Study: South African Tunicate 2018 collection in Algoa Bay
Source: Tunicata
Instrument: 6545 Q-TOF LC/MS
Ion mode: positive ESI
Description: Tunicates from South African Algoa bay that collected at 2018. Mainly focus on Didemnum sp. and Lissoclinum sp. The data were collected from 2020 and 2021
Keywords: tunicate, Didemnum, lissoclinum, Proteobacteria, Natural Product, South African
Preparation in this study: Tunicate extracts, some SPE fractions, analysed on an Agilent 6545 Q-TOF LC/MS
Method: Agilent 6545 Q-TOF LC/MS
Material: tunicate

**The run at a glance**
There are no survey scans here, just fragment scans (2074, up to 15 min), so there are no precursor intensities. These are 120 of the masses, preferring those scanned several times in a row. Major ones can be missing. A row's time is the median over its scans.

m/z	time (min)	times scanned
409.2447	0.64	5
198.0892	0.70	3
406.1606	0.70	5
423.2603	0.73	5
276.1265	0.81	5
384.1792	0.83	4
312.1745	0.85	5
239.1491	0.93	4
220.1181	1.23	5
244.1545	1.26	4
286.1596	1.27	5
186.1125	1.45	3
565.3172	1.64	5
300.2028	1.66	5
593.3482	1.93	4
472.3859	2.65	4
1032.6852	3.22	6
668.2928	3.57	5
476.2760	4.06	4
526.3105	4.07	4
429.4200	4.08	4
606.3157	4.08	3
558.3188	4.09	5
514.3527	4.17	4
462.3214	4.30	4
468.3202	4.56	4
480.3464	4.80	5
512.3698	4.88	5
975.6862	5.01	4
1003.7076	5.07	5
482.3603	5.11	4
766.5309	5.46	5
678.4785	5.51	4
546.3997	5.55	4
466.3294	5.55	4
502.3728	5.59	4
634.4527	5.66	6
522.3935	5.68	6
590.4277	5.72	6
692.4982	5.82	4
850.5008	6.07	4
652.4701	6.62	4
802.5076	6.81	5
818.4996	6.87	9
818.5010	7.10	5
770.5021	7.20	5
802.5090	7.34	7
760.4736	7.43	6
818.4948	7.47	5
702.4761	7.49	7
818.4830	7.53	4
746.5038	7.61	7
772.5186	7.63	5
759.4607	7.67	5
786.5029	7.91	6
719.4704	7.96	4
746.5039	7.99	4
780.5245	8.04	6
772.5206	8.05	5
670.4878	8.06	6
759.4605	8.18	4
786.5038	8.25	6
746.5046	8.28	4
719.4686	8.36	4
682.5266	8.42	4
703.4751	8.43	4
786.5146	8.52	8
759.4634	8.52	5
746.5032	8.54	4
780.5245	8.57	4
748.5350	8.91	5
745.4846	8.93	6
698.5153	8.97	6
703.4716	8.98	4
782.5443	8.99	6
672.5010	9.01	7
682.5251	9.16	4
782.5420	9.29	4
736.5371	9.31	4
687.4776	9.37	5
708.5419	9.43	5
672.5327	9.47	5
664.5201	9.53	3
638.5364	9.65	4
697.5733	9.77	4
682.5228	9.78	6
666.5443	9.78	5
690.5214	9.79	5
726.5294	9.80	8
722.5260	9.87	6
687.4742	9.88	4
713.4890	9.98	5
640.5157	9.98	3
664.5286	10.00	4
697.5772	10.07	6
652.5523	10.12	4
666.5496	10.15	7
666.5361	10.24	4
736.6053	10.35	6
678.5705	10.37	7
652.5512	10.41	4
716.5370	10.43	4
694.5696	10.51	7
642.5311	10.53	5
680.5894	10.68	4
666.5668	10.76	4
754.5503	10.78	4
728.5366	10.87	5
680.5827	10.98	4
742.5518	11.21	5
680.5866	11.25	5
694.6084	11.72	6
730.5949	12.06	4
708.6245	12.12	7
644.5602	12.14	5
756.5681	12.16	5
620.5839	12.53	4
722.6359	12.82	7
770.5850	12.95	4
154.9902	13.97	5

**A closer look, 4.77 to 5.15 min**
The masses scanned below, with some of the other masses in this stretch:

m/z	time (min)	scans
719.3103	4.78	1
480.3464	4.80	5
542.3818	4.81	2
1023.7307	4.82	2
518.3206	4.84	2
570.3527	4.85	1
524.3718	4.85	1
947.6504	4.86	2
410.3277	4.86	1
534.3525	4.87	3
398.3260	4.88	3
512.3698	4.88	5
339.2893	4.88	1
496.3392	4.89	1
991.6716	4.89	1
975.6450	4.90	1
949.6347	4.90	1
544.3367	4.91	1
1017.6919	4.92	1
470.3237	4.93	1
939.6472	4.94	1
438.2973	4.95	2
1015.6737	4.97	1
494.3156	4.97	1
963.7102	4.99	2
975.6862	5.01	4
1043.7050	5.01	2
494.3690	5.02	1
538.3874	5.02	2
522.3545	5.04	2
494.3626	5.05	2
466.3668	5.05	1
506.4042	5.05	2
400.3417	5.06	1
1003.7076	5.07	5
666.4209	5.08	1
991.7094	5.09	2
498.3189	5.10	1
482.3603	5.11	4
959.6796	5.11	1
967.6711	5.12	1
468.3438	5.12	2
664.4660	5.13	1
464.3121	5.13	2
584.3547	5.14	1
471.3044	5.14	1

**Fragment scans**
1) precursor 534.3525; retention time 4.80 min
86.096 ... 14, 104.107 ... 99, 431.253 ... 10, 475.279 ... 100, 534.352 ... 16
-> Likely formula C25H54NO7P ([M+Na]+, ion C25H54NNaO7P+). Class: Glycerophospholipids.
Peak assignments:
- m/z 534.352 precursor
- m/z 475.279 C22H45NaO7P+
- m/z 431.253 C20H41NaO6P+
- m/z 104.107 C5H14NO+
- m/z 86.096 C5H12N+

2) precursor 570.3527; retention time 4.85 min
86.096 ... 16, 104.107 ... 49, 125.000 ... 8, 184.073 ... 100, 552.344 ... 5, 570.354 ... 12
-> Level 3: LPC 22:5 | C30H52NO7P | [M+H]+. The chain is known only by its carbons and double bonds.
Peak assignments:
- m/z 570.354 precursor
- m/z 552.344 C30H51NO6P+
- m/z 125.000 C2H6O4P+
- m/z 104.107 C5H14NO+
- m/z 86.096 C5H12N+

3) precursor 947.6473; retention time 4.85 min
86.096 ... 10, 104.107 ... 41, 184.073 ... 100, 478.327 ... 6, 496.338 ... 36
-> Low-mass fragments fit 104.107 C5H14NO+, 86.096 C5H12N+. Often a marker: 104.107 (choline); isomers are possible. Formula: undetermined. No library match.

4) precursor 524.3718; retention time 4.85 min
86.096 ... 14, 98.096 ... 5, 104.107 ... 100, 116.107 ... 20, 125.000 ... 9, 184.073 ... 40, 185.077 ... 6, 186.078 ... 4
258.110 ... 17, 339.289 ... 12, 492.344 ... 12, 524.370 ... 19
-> LPC 18:0, C26H54NO7P, [M+H]+; lysophosphatidylcholine by its class-specific fragments.
Peak assignments:
- m/z 524.370 precursor
- m/z 492.344 C25H51NO6P+
- m/z 339.289 C21H39O3+
- m/z 258.110 C8H21NO6P+
- m/z 125.000 C2H6O4P+
- m/z 116.107 C6H14NO+
- m/z 104.107 C5H14NO+
- m/z 98.096 C6H12N+
- m/z 86.096 C5H12N+

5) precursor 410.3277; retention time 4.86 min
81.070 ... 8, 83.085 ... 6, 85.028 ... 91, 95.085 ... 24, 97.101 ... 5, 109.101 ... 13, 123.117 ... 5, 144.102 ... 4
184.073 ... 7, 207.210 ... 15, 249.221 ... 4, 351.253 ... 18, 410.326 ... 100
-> acylcarnitine; CAR 17:2; C24H43NO4; [M+H]+.
Peak assignments:
- m/z 410.326 precursor
- m/z 351.253 C21H35O4+
- m/z 249.221 C17H29O+
- m/z 207.210 C15H27+
- m/z 144.102 C7H14NO2+
- m/z 123.117 C9H15+
- m/z 109.101 C8H13+
- m/z 97.101 C7H13+
- m/z 95.085 C7H11+
- m/z 85.028 C4H5O2+
- m/z 83.085 C6H11+
- m/z 81.070 C6H9+

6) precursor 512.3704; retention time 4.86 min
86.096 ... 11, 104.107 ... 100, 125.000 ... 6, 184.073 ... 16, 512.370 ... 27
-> Elutes with scan 1, and together they fit one molecule, C25H54NO7P, as [M+Na]+ there and [M+H]+ here. So this ion is probably C25H55NO7P+.
Peak assignments:
- m/z 512.370 precursor
- m/z 125.000 C2H6O4P+
- m/z 104.107 C5H14NO+
- m/z 86.096 C5H12N+

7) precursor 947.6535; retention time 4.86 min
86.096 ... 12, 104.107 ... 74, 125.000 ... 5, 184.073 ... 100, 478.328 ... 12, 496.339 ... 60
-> Low-mass fragments fit 104.107 C5H14NO+, 86.096 C5H12N+. Often a marker: 104.107 (choline); isomers are possible. Formula: undetermined. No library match.

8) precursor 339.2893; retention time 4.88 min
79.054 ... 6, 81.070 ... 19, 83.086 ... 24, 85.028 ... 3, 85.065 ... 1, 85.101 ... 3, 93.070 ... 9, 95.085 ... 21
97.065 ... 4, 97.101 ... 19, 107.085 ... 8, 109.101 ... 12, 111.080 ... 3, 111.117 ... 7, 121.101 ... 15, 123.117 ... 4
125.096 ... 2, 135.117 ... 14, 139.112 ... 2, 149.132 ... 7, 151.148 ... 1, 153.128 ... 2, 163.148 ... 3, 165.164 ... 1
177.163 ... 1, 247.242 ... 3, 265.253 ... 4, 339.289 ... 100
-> Ion formula C21H39O3+; adduct and structure open. Class: Glycerolipids. Possibly formed in the source.
Peak assignments:
- m/z 339.289 precursor
- m/z 265.253 C18H33O+
- m/z 247.242 C18H31+
- m/z 177.163 C13H21+
- m/z 165.164 C12H21+
- m/z 163.148 C12H19+
- m/z 153.128 C10H17O+
- m/z 151.148 C11H19+
- m/z 149.132 C11H17+
- m/z 139.112 C9H15O+
- m/z 135.117 C10H15+
- m/z 125.096 C8H13O+
- m/z 123.117 C9H15+
- m/z 121.101 C9H13+
- m/z 111.117 C8H15+
- m/z 111.080 C7H11O+
- m/z 109.101 C8H13+
- m/z 107.085 C8H11+
- m/z 97.101 C7H13+
- m/z 97.065 C6H9O+
- m/z 95.085 C7H11+
- m/z 93.070 C7H9+
- m/z 85.101 C6H13+
- m/z 85.065 C5H9O+
- m/z 85.028 C4H5O2+
- m/z 83.086 C6H11+
- m/z 81.070 C6H9+
- m/z 79.054 C6H7+

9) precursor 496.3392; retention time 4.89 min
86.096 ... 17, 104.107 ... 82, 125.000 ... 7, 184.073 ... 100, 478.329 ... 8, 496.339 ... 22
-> Fragments are those of a lysophosphatidylcholine. Mass fits LPC 16:0, C24H50NO7P, as [M+H]+.
Peak assignments:
- m/z 496.339 precursor
- m/z 478.329 C24H49NO6P+
- m/z 125.000 C2H6O4P+
- m/z 104.107 C5H14NO+
- m/z 86.096 C5H12N+

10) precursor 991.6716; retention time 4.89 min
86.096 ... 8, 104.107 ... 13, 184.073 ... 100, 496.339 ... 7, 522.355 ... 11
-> Appears at about the same time as scan 9, and the two masses fit one molecule, C24H50NO7P, as [M+H]+ there and [2M+H]+ here. The ion is then C48H101N2O14P2+.
Peak assignments:
- m/z 104.107 C5H14NO+
- m/z 86.096 C5H12N+

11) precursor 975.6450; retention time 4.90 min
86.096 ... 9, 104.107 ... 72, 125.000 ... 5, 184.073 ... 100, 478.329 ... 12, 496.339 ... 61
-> Low-mass fragments fit 104.107 C5H14NO+, 86.096 C5H12N+. Often a marker: 104.107 (choline); isomers are possible. Formula: undetermined. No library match.

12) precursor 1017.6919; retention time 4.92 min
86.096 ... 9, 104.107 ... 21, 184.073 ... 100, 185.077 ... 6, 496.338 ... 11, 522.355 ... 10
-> Low-mass fragments fit 104.107 C5H14NO+, 86.096 C5H12N+. Often a marker: 104.107 (choline); isomers are possible. Formula: undetermined. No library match.

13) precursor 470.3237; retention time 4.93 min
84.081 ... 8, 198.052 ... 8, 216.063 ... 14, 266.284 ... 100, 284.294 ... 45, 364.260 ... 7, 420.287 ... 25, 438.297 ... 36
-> Ion formula C27H45NNaO4+; adduct and structure open. Class: Fatty Acyls. Another ion of the same compound would help confirm this.
Peak assignments:
- m/z 438.297 C26H41NNaO3+
- m/z 364.260 C23H35NNaO+
- m/z 284.294 C18H38NO+
- m/z 266.284 C18H36N+
- m/z 216.063 C10H11NNaO3+
- m/z 198.052 C10H9NNaO2+
- m/z 84.081 C5H10N+

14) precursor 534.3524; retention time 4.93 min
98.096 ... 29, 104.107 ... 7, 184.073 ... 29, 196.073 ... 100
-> Likely formula C25H54NO7P ([M+Na]+, ion C25H54NNaO7P+). Class: Glycerophospholipids. Another ion of the same compound would help confirm this.
Peak assignments:
- m/z 104.107 C5H14NO+
- m/z 98.096 C6H12N+

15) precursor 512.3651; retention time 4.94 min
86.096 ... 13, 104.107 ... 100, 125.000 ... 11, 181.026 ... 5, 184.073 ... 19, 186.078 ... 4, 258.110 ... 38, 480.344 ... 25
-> Appears at about the same time as scan 1, and the two masses fit one molecule, C25H54NO7P, as [M+Na]+ there and [M+H]+ here. From this scan alone: Low-mass fragments fit 104.107 C5H14NO+, 86.096 C5H12N+. Often a marker: 104.107 (choline); isomers are possible. Formula: undetermined. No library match.

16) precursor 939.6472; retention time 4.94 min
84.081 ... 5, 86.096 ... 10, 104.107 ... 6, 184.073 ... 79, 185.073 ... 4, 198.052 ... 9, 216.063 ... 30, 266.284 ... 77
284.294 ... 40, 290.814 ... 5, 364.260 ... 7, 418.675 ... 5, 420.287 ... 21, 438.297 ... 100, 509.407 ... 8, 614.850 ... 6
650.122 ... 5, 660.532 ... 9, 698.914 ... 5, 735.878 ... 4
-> Low-mass fragments fit 104.107 C5H14NO+, 86.096 C5H12N+. Formula: undetermined. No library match.

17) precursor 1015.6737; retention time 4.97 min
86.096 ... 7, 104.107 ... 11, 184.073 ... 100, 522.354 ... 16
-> A weak lead: LPC 17:1, C25H50NO7P, [2M+H]+. Another ion of the same compound would help confirm this.
Peak assignments:
- m/z 104.107 C5H14NO+
- m/z 86.096 C5H12N+

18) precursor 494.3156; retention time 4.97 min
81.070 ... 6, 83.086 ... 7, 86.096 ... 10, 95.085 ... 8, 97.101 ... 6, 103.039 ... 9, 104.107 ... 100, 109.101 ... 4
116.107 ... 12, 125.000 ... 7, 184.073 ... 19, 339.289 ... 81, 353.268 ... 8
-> Low-mass fragments fit 104.107 C5H14NO+, 103.039 C4H7O3+, 97.101 C7H13+, 95.085 C7H11+, 86.096 C5H12N+, 83.086 C6H11+, 81.070 C6H9+. Often a marker: 104.107 (choline); isomers are possible. Ranked ion formulas (unconfirmed): C24H50NO5P2+, score 0.10. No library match.

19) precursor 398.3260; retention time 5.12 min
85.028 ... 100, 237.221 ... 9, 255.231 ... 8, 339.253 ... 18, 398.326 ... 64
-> Ion formula C23H44NO4+; adduct and structure open. Class: Fatty Acyls.
Peak assignments:
- m/z 398.326 precursor
- m/z 339.253 C20H35O4+
- m/z 255.231 C16H31O2+
- m/z 237.221 C16H29O+
- m/z 85.028 C4H5O2+

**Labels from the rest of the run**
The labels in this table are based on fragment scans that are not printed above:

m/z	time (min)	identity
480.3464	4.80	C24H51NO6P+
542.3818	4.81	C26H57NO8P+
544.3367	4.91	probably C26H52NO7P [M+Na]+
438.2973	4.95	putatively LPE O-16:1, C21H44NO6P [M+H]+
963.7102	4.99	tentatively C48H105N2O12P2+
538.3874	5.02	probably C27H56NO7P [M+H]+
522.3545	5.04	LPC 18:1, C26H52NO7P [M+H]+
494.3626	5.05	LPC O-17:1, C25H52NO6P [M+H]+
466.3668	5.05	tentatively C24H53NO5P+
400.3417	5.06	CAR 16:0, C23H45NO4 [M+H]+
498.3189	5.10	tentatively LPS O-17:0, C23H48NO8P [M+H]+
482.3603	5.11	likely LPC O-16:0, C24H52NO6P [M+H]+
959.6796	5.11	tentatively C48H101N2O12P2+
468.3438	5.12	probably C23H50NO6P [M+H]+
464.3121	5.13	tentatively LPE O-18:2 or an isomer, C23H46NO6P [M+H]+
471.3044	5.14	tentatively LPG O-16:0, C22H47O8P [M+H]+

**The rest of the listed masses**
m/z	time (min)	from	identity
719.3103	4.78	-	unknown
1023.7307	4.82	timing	probably [2M+H]+ of the molecule that gives 534.3525 (C25H54NO7P)
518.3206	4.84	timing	probably [M+Na]+ of the molecule that gives 496.3392 (LPC 16:0)
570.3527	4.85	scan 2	LPC 22:5, C30H52NO7P [M+H]+
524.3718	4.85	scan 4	LPC 18:0, C26H54NO7P [M+H]+
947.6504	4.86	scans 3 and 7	unknown
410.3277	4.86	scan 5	CAR 17:2, C24H43NO4 [M+H]+
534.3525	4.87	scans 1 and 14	probably C25H54NO7P [M+Na]+
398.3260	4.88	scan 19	C23H44NO4+
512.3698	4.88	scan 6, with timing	probably [M+H]+ of the molecule that gives 534.3525 (C25H54NO7P)
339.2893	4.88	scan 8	C21H39O3+
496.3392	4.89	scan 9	LPC 16:0, C24H50NO7P [M+H]+
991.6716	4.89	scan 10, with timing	probably [2M+H]+ of the molecule that gives 496.3392 (LPC 16:0)
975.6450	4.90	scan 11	unknown
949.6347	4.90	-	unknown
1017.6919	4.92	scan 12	unknown
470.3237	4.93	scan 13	probably C27H45NNaO4+
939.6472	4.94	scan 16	unknown
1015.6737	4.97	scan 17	tentatively LPC 17:1, C25H50NO7P [2M+H]+
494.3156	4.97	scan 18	unknown
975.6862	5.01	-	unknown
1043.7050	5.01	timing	probably [2M+H]+ of the molecule that gives 522.3545 (LPC 18:1)
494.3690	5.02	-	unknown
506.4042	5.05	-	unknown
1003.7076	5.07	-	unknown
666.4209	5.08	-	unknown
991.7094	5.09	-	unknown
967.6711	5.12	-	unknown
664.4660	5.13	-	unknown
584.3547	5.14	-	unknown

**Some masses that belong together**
- At 4.87 min, 3 masses probably come from one molecule, C25H54NO7P: 534.3525 [M+Na]+, 512.3698 [M+H]+ and 1023.7307 [2M+H]+.
- At 4.89 min, 3 masses probably come from one molecule, LPC 16:0 (C24H50NO7P): 496.3392 [M+H]+, 518.3206 [M+Na]+ and 991.6716 [2M+H]+.
- At 5.04 min, 2 masses probably come from one molecule, LPC 18:1 (C26H52NO7P): 522.3545 [M+H]+ and 1043.7050 [2M+H]+.